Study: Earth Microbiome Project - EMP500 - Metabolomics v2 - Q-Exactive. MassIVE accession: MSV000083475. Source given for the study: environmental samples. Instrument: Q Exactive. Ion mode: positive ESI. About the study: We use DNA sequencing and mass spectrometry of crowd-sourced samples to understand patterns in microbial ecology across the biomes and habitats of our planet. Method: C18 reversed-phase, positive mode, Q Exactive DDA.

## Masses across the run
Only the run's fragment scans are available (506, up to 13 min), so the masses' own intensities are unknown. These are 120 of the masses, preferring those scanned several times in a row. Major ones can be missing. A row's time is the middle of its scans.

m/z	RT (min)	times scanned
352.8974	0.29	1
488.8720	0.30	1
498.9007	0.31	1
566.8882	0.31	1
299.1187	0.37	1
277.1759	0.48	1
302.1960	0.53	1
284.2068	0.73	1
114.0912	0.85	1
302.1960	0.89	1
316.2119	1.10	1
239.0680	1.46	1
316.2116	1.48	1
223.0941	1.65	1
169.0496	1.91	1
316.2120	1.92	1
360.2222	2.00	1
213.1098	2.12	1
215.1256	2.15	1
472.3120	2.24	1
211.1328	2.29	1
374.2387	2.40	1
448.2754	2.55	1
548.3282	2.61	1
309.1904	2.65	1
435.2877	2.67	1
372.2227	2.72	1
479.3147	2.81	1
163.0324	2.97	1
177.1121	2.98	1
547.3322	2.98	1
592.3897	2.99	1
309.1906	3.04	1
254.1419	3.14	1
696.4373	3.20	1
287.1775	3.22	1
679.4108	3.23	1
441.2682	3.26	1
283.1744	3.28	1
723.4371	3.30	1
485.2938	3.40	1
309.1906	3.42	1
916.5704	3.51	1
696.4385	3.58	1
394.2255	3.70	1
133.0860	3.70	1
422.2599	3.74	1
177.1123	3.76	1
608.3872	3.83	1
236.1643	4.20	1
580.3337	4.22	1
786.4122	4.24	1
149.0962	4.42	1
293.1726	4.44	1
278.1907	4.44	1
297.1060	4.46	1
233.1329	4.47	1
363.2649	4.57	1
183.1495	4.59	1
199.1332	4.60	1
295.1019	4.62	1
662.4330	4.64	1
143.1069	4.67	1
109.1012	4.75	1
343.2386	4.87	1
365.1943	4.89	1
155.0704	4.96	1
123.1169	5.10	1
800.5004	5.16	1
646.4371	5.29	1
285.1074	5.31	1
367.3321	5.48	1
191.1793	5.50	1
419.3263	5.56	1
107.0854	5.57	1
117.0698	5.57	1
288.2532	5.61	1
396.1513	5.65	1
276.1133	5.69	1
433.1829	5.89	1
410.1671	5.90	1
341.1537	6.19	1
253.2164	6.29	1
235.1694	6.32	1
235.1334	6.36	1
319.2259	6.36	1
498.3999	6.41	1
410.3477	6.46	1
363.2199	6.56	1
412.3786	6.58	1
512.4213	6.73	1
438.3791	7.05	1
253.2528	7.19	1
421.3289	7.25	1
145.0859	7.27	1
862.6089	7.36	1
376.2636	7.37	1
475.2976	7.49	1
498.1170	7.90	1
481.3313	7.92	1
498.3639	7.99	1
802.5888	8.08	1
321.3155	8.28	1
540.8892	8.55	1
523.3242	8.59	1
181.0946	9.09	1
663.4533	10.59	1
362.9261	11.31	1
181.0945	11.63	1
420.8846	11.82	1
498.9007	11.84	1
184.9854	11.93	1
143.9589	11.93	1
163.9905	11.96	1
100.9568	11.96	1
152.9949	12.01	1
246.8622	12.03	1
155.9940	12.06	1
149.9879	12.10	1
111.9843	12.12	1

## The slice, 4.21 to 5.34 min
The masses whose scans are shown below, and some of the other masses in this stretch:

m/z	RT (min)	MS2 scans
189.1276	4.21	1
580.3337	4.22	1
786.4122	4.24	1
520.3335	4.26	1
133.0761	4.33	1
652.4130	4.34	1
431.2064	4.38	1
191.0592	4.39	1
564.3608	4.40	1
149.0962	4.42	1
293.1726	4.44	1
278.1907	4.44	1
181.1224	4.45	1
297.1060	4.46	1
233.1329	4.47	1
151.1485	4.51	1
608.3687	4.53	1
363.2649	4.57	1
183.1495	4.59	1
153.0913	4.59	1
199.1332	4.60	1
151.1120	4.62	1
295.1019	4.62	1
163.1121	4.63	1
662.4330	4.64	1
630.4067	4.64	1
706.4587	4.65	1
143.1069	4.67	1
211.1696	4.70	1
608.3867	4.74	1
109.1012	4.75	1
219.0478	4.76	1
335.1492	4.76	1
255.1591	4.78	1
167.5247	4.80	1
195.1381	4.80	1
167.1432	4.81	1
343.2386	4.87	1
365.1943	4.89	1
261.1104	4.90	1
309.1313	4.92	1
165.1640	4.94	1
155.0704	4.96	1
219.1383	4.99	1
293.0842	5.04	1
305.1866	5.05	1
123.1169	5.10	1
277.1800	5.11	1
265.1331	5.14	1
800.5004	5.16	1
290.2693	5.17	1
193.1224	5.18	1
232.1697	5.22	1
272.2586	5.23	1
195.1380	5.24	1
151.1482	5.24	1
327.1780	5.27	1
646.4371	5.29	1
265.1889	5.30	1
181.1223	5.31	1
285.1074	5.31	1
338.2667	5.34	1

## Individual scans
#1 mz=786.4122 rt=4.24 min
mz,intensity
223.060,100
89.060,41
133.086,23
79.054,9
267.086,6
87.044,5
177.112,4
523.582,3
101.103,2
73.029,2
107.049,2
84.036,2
Small ions: 133.086 C6H13O3+, 89.060 C4H9O2+, 87.044 C4H7O2+, 79.054 C6H7+. Often a marker: 133.086 (polyethylene glycol unit), 89.060 (polyethylene glycol unit); isomers are possible.

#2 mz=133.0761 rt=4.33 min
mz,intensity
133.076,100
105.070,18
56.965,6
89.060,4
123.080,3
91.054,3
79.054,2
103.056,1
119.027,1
Ion formula C8H9N2+; adduct and structure open.

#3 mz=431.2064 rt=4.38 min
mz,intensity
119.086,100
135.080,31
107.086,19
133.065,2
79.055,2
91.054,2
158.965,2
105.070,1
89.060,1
Ion formula C24H31O7+; adduct and structure open. Estimated probability 0.98.
Peak formulas, by exact mass: 135.080 = C9H11O+; 119.086 = C9H11+; 107.086 = C8H11+

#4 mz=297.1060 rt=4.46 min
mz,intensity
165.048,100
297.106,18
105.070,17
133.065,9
Best ion formula, uncertain: C17H17N2OS+. Estimated probability 0.89.
Peak formulas, by exact mass: 297.106 = C17H17N2OS+ (precursor); 165.048 = C8H9N2S+ (loss of C9H8O); 133.065 = C9H9O+ (loss of C8H8N2S); 105.070 = C8H9+ (loss of C9H8N2OS)

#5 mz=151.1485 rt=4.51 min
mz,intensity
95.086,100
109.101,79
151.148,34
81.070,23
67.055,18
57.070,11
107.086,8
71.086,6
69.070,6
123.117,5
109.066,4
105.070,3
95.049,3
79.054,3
Ion formula C11H19+; adduct and structure open. Estimated probability 1.00.
Peak formulas, by exact mass: 151.148 = C11H19+ (precursor); 123.117 = C9H15+ (loss of C2H4); 109.101 = C8H13+ (loss of C3H6); 107.086 = C8H11+ (loss of C3H8); 95.086 = C7H11+ (loss of C4H8); 81.070 = C6H9+ (loss of C5H10); 71.086 = C5H11+ (loss of C6H8); 69.070 = C5H9+ (loss of C6H10); 67.055 = C5H7+ (loss of C6H12); 57.070 = C4H9+ (loss of C7H10)

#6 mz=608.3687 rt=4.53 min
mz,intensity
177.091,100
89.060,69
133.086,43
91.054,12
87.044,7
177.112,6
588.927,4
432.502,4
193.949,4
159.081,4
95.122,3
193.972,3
Small ions: 133.086 C6H13O3+, 91.054 C7H7+, 89.060 C4H9O2+, 87.044 C4H7O2+. Often a marker: 133.086 (polyethylene glycol unit), 89.060 (polyethylene glycol unit); isomers are possible.

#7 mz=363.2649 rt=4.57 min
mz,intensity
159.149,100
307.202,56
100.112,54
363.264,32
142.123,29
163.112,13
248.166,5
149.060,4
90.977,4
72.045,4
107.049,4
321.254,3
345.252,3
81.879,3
Best ion formula, uncertain: C21H35N2O3+. Estimated probability 0.84.
Peak formulas, by exact mass: 363.264 = C21H35N2O3+ (precursor); 307.202 = C17H27N2O3+ (loss of C4H8); 248.166 = C15H22NO2+ (loss of C6H13NO); 163.112 = C11H15O+; 159.149 = C8H19N2O+; 149.060 = C9H9O2+; 142.123 = C8H16NO+; 100.112 = C6H14N+

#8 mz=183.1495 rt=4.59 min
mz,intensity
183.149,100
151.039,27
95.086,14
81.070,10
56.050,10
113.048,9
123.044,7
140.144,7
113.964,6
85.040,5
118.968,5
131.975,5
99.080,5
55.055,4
Losses from the precursor: HNCO to 140.144. Small ions: 140.144 C9H18N+, 95.086 C7H11+, 85.040 C3H5N2O+, 81.070 C6H9+, 56.050 C3H6N+, 55.055 C4H7+.

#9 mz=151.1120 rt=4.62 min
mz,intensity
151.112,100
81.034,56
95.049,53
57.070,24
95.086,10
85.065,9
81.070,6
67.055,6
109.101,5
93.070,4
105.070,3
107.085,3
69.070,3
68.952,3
Ion formula C10H15O+; adduct and structure open. Estimated probability 1.00.
Peak formulas, by exact mass: 151.112 = C10H15O+ (precursor); 109.101 = C8H13+ (loss of C2H2O); 107.085 = C8H11+ (loss of C2H4O); 105.070 = C8H9+ (loss of C2H6O); 95.086 = C7H11+ (loss of C3H4O); 95.049 = C6H7O+ (loss of C4H8); 93.070 = C7H9+ (loss of C3H6O); 85.065 = C5H9O+ (loss of C5H6); 81.070 = C6H9+ (loss of C4H6O); 81.034 = C5H5O+ (loss of C5H10); 69.070 = C5H9+ (loss of C5H6O); 67.055 = C5H7+ (loss of C5H8O); 57.070 = C4H9+ (loss of C6H6O)

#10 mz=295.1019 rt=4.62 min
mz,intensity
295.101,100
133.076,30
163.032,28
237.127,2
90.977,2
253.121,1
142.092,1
Best ion formula, uncertain: C16H15N4S+. Estimated probability 0.73.
Peak formulas, by exact mass: 295.101 = C16H15N4S+ (precursor); 163.032 = C8H7N2S+ (loss of C8H8N2); 133.076 = C8H9N2+ (loss of C8H6N2S)

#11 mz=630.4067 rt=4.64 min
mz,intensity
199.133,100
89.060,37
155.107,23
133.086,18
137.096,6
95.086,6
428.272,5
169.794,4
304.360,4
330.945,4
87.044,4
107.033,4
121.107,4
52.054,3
Best ion formula, uncertain: C29H60NO13+. Estimated probability 0.54.
Peak formulas, by exact mass: 199.133 = C11H19O3+; 155.107 = C9H15O2+; 137.096 = C9H13O+; 133.086 = C6H13O3+; 95.086 = C7H11+; 89.060 = C4H9O2+; 87.044 = C4H7O2+

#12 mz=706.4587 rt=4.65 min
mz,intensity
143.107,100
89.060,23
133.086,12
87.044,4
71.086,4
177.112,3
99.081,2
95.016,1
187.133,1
Likely formula C32H64O15 ([M+NH4]+, ion C32H68NO15+). Estimated probability 0.99.
Possible structures for C32H64O15 [M+NH4]+ (probability): CCCCCC(=O)OCCOCCOCCOCCOCCOCCOCCOCCOCCOCCOCCOCCOCCO (in silico): 0.18; not listed: 0.82
Peak formulas, by exact mass: 143.107 = C8H15O2+; 133.086 = C6H13O3+; 89.060 = C4H9O2+; 87.044 = C4H7O2+

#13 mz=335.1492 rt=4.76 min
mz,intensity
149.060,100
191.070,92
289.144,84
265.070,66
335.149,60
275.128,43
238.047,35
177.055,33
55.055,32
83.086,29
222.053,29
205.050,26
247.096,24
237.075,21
Ion formula C18H23O6+; adduct and structure open. Estimated probability 0.99.
Peak formulas, by exact mass: 335.149 = C18H23O6+ (precursor); 289.144 = C17H21O4+ (loss of CH2O2); 275.128 = C16H19O4+ (loss of C2H4O2); 265.070 = C13H13O6+ (loss of C5H10); 247.096 = C14H15O4+ (loss of C4H8O2); 238.047 = C11H10O6+•; 237.075 = C12H13O5+ (loss of C6H10O); 222.053 = C11H10O5+•; 205.050 = C11H9O4+ (loss of C7H14O2); 191.070 = C11H11O3+ (loss of C7H12O3); 177.055 = C10H9O3+ (loss of C8H14O3); 149.060 = C9H9O2+ (loss of C9H14O4); 83.086 = C6H11+; 55.055 = C4H7+

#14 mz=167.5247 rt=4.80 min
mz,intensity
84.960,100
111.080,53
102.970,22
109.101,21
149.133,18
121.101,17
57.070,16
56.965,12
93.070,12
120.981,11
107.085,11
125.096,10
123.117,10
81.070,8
No annotation.

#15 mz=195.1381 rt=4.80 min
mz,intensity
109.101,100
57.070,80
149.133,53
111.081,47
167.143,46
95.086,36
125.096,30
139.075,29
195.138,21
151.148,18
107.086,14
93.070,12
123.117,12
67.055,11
Ion formula C12H19O2+; adduct and structure open. Estimated probability 1.00.
Peak formulas, by exact mass: 195.138 = C12H19O2+ (precursor); 167.143 = C11H19O+ (loss of CO); 151.148 = C11H19+ (loss of CO2); 149.133 = C11H17+ (loss of CH2O2); 139.075 = C8H11O2+ (loss of C4H8); 125.096 = C8H13O+ (loss of C4H6O); 123.117 = C9H15+ (loss of C3H4O2); 111.081 = C7H11O+ (loss of C5H8O); 109.101 = C8H13+ (loss of C4H6O2); 107.086 = C8H11+ (loss of C4H8O2); 95.086 = C7H11+ (loss of C5H8O2); 93.070 = C7H9+ (loss of C5H10O2); 67.055 = C5H7+ (loss of C7H12O2); 57.070 = C4H9+ (loss of C8H10O2)

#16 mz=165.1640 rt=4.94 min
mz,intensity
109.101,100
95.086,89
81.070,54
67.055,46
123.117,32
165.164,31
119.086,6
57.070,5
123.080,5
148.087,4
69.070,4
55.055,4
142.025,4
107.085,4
Ion formula C12H21+; adduct and structure open. Estimated probability 1.00.
Peak formulas, by exact mass: 165.164 = C12H21+ (precursor); 123.117 = C9H15+ (loss of C3H6); 109.101 = C8H13+ (loss of C4H8); 95.086 = C7H11+ (loss of C5H10); 81.070 = C6H9+ (loss of C6H12); 67.055 = C5H7+ (loss of C7H14); 57.070 = C4H9+ (loss of C8H12)

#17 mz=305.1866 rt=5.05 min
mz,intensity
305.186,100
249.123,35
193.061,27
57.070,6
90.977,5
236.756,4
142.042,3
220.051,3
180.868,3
Likely formula C17H24N2O3 ([M+H]+, ion C17H25N2O3+). Estimated probability 0.85.
Possible structures for C17H24N2O3 [M+H]+ (probability): Tilisolol, Cn1cc(OCC(O)CNC(C)(C)C)c2ccccc2c1=O: 0.44; 5-(3,5-ditert-butyl-4-hydroxyphenyl)imidazolidine-2,4-dione, CC(C)(C)c1cc(C2NC(=O)NC2=O)cc(C(C)(C)C)c1O: 0.03; not listed: 0.53
Peak formulas, by exact mass: 305.186 = C17H25N2O3+ (precursor); 249.123 = C13H17N2O3+ (loss of C4H8); 193.061 = C9H9N2O3+ (loss of C8H16); 57.070 = C4H9+

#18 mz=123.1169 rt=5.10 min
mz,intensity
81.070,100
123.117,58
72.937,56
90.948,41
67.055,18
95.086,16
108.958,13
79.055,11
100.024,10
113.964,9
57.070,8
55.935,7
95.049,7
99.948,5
Ion formula C9H15+; adduct and structure open. A better scan would help confirm this. Estimated probability 0.98.
Peak formulas, by exact mass: 123.117 = C9H15+ (precursor); 95.086 = C7H11+ (loss of C2H4); 81.070 = C6H9+ (loss of C3H6); 79.055 = C6H7+ (loss of C3H8); 67.055 = C5H7+ (loss of C4H8); 57.070 = C4H9+ (loss of C5H6)

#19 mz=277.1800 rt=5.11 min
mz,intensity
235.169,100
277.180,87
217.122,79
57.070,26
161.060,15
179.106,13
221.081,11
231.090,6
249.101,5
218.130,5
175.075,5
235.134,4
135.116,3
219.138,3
Ion formula C17H25O3+; adduct and structure open. Estimated probability 0.98.
Possible structures (probability): (2,6-ditert-butyl-4-formylphenyl) acetate, CC(=O)Oc1c(C(C)(C)C)cc(C=O)cc1C(C)(C)C as [M+H]+: 0.25; 3,5-Di-tert-butyl-4-hydroxycinnamic acid, (E)-, CC(C)(C)c1cc(C=CC(=O)O)cc(C(C)(C)C)c1O as [M+H]+: 0.07; 6,8-ditert-butyl-2-hydroxy-2,3-dihydrochromen-4-one, CC(C)(C)c1cc2c(c(C(C)(C)C)c1)OC(O)CC2=O as [M+H]+: 0.04; CC(C)(C)c1cc(C(O)CC(=O)O)cc(C(C)(C)C)c1O as [M+H-H2O]+: 0.03; not listed: 0.61
Peak formulas, by exact mass: 277.180 = C17H25O3+ (precursor); 235.169 = C15H23O2+ (loss of C2H2O); 235.134 = C14H19O3+ (loss of C3H6); 217.122 = C14H17O2+ (loss of C3H8O); 179.106 = C11H15O2+ (loss of C6H10O); 175.075 = C11H11O2+ (loss of C6H14O); 161.060 = C10H9O2+ (loss of C7H16O); 57.070 = C4H9+

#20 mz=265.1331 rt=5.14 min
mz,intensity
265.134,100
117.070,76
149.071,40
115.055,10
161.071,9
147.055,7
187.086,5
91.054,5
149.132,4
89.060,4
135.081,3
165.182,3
Ranked ion formulas (unconfirmed): C17H17N2O+ 0.87. The first would be C17H16N2O as [M+H]+. Under C17H17N2O+: fragment formulas: 187.086 C11H11N2O+, 161.071 C9H9N2O+, 149.071 C8H9N2O+, 147.055 C8H7N2O+, 135.081 C9H11O+, 117.070 C9H9+, 115.055 C9H7+, 91.054 C7H7+.

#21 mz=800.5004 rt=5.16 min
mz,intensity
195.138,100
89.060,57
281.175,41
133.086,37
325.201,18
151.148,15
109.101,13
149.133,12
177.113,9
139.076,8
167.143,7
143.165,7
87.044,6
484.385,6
Small ions: 151.148 C11H19+, 149.133 C11H17+, 139.076 C8H11O2+, 133.086 C6H13O3+, 109.101 C8H13+, 89.060 C4H9O2+, 87.044 C4H7O2+. Often a marker: 133.086 (polyethylene glycol unit), 89.060 (polyethylene glycol unit); isomers are possible.

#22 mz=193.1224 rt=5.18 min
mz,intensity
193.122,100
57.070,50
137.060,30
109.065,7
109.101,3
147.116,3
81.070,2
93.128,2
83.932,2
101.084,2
Ion formula C12H17O2+; adduct and structure open. Estimated probability 1.00. Class: Benzene and substituted derivatives.
Peak formulas, by exact mass: 193.122 = C12H17O2+ (precursor); 147.116 = C11H15+ (loss of CH2O2); 137.060 = C8H9O2+ (loss of C4H8); 109.101 = C8H13+ (loss of C4H4O2); 109.065 = C7H9O+ (loss of C5H8O); 81.070 = C6H9+ (loss of C6H8O2); 57.070 = C4H9+ (loss of C8H8O2)

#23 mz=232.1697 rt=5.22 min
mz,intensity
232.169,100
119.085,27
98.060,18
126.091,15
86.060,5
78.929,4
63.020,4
Likely formula C15H21NO ([M+H]+, ion C15H22NO+). Estimated probability 0.96. Class: Benzene and substituted derivatives.
Peak formulas, by exact mass: 232.169 = C15H22NO+ (precursor); 126.091 = C7H12NO+ (loss of C8H10); 119.085 = C9H11+ (loss of C6H11NO); 98.060 = C5H8NO+ (loss of C10H14); 86.060 = C4H8NO+ (loss of C11H14)

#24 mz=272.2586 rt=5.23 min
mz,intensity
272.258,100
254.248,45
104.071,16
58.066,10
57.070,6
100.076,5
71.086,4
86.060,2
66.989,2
Likely formula C16H33NO2 ([M+H]+, ion C16H34NO2+). Estimated probability 0.85.
Possible structures for C16H33NO2 [M+H]+ (probability): 2-(Dodecyldimethylammonio)acetate, CCCCCCCCCCCC[N+](C)(C)CC(=O)[O-]: 0.45; 4-dodecyl-4-oxidomorpholin-4-ium, CCCCCCCCCCCC[N+]1([O-])CCOCC1: 0.06; not listed: 0.49
Peak formulas, by exact mass: 272.258 = C16H34NO2+ (precursor); 254.248 = C16H32NO+ (loss of H2O); 104.071 = C4H10NO2+ (loss of C12H24); 100.076 = C5H10NO+ (loss of C11H24O); 86.060 = C4H8NO+ (loss of C12H26O); 71.086 = C5H11+; 58.066 = C3H8N+; 57.070 = C4H9+

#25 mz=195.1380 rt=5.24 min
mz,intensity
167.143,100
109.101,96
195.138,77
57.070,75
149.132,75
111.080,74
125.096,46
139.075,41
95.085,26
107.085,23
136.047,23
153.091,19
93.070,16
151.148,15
Ion formula C12H19O2+; adduct and structure open. Estimated probability 1.00.
Peak formulas, by exact mass: 195.138 = C12H19O2+ (precursor); 167.143 = C11H19O+ (loss of CO); 153.091 = C9H13O2+ (loss of C3H6); 151.148 = C11H19+ (loss of CO2); 149.132 = C11H17+ (loss of CH2O2); 139.075 = C8H11O2+ (loss of C4H8); 125.096 = C8H13O+ (loss of C4H6O); 111.080 = C7H11O+ (loss of C5H8O); 109.101 = C8H13+ (loss of C4H6O2); 107.085 = C8H11+ (loss of C4H8O2); 95.085 = C7H11+ (loss of C5H8O2); 93.070 = C7H9+ (loss of C5H10O2); 57.070 = C4H9+ (loss of C8H10O2)

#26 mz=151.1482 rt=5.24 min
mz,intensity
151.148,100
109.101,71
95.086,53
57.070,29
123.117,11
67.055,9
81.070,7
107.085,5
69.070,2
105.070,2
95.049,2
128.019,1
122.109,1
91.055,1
Ion formula C11H19+; adduct and structure open. Estimated probability 1.00.
Peak formulas, by exact mass: 151.148 = C11H19+ (precursor); 123.117 = C9H15+ (loss of C2H4); 109.101 = C8H13+ (loss of C3H6); 107.085 = C8H11+ (loss of C3H8); 95.086 = C7H11+ (loss of C4H8); 81.070 = C6H9+ (loss of C5H10); 67.055 = C5H7+ (loss of C6H12); 57.070 = C4H9+ (loss of C7H10)

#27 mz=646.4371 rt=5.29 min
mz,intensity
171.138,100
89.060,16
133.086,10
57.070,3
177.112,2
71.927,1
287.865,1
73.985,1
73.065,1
[M+NH4]+ of C30H60O13, probably CCCCCCCC(=O)OCCOCCOCCOCCOCCOCCOCCOCCOCCOCCOCCO. Estimated probability 0.72. Class: Fatty Acyls.
Possible structures for C30H60O13 [M+NH4]+ (probability): CCCCCCCC(=O)OCCOCCOCCOCCOCCOCCOCCOCCOCCOCCOCCO: 0.72; CCCCC(CC)C(=O)OCCOCCOCCOCCOCCOCCOCCOCCOCCOCCOCCO: 0.07; not listed: 0.21
Peak formulas, by exact mass: 171.138 = C10H19O2+ (piece *CCOC(=O)CCCCCCC); 133.086 = C6H13O3+ (piece *CCOCCOCCO); 89.060 = C4H9O2+ (piece *CCOCCO)

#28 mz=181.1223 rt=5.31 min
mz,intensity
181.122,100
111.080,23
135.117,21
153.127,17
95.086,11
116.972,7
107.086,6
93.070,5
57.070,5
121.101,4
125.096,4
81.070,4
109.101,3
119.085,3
Likely formula C11H16O2 ([M+H]+, ion C11H17O2+). Estimated probability 0.88.
Peak formulas, by exact mass: 181.122 = C11H17O2+ (precursor); 153.127 = C10H17O+ (loss of CO); 135.117 = C10H15+ (loss of CH2O2); 125.096 = C8H13O+ (loss of C3H4O); 121.101 = C9H13+ (loss of C2H4O2); 119.085 = C9H11+ (loss of C2H6O2); 111.080 = C7H11O+ (loss of C4H6O); 109.101 = C8H13+ (loss of C3H4O2); 107.086 = C8H11+ (loss of C3H6O2); 95.086 = C7H11+ (loss of C4H6O2); 93.070 = C7H9+ (loss of C4H8O2); 81.070 = C6H9+ (loss of C5H8O2); 57.070 = C4H9+ (loss of C7H8O2)

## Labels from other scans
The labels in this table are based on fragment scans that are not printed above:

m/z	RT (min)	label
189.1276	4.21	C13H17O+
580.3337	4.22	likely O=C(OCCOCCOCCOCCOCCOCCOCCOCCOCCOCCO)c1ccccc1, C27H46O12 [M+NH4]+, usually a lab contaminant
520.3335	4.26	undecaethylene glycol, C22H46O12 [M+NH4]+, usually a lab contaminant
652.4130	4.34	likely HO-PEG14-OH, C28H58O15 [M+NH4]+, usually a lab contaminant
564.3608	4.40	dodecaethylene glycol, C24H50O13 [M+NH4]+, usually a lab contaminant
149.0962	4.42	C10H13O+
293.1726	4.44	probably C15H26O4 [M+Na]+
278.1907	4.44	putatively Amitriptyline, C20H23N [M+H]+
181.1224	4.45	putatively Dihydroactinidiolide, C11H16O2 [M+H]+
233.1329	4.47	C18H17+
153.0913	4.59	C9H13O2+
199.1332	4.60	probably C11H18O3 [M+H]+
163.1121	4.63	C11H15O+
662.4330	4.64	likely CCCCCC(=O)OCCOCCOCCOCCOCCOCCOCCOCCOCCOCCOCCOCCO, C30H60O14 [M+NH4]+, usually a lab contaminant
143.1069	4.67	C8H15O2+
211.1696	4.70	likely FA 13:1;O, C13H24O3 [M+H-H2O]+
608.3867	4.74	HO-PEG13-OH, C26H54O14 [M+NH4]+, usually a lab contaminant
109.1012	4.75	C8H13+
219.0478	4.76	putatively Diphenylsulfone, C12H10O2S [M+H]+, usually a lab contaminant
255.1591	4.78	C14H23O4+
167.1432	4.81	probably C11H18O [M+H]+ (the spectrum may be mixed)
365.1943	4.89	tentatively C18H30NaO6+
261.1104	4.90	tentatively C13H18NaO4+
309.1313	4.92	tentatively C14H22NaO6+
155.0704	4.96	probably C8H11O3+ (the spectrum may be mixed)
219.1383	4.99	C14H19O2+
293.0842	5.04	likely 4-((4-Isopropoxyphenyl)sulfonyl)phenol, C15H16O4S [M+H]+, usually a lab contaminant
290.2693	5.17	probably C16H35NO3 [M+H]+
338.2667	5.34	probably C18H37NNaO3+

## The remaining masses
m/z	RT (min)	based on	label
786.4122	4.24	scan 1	no label
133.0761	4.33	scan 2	probably C8H9N2+
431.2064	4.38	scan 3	C24H31O7+
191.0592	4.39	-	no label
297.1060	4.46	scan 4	tentatively C17H17N2OS+
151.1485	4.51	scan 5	C11H19+
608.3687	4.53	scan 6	no label
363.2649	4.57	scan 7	tentatively C21H35N2O3+
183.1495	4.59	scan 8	no label
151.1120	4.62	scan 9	C10H15O+
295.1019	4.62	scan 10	tentatively C16H15N4S+
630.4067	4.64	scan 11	tentatively C29H60NO13+
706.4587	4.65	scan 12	probably C32H64O15 [M+NH4]+
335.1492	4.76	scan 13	C18H23O6+
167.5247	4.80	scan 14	no label
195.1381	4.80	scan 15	C12H19O2+
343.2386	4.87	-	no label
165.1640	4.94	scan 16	C12H21+
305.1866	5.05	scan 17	probably C17H24N2O3 [M+H]+
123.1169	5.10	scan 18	probably C9H15+
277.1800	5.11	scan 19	C17H25O3+
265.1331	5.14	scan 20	no label
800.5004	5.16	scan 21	no label
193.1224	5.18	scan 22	C12H17O2+
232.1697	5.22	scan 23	probably C15H21NO [M+H]+
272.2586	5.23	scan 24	probably C16H33NO2 [M+H]+
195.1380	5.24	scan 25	C12H19O2+
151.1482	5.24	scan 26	C11H19+
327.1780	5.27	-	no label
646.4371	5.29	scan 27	likely CCCCCCCC(=O)OCCOCCOCCOCCOCCOCCOCCOCCOCCOCCOCCO, C30H60O13 [M+NH4]+, usually a lab contaminant
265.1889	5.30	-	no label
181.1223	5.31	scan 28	probably C11H16O2 [M+H]+
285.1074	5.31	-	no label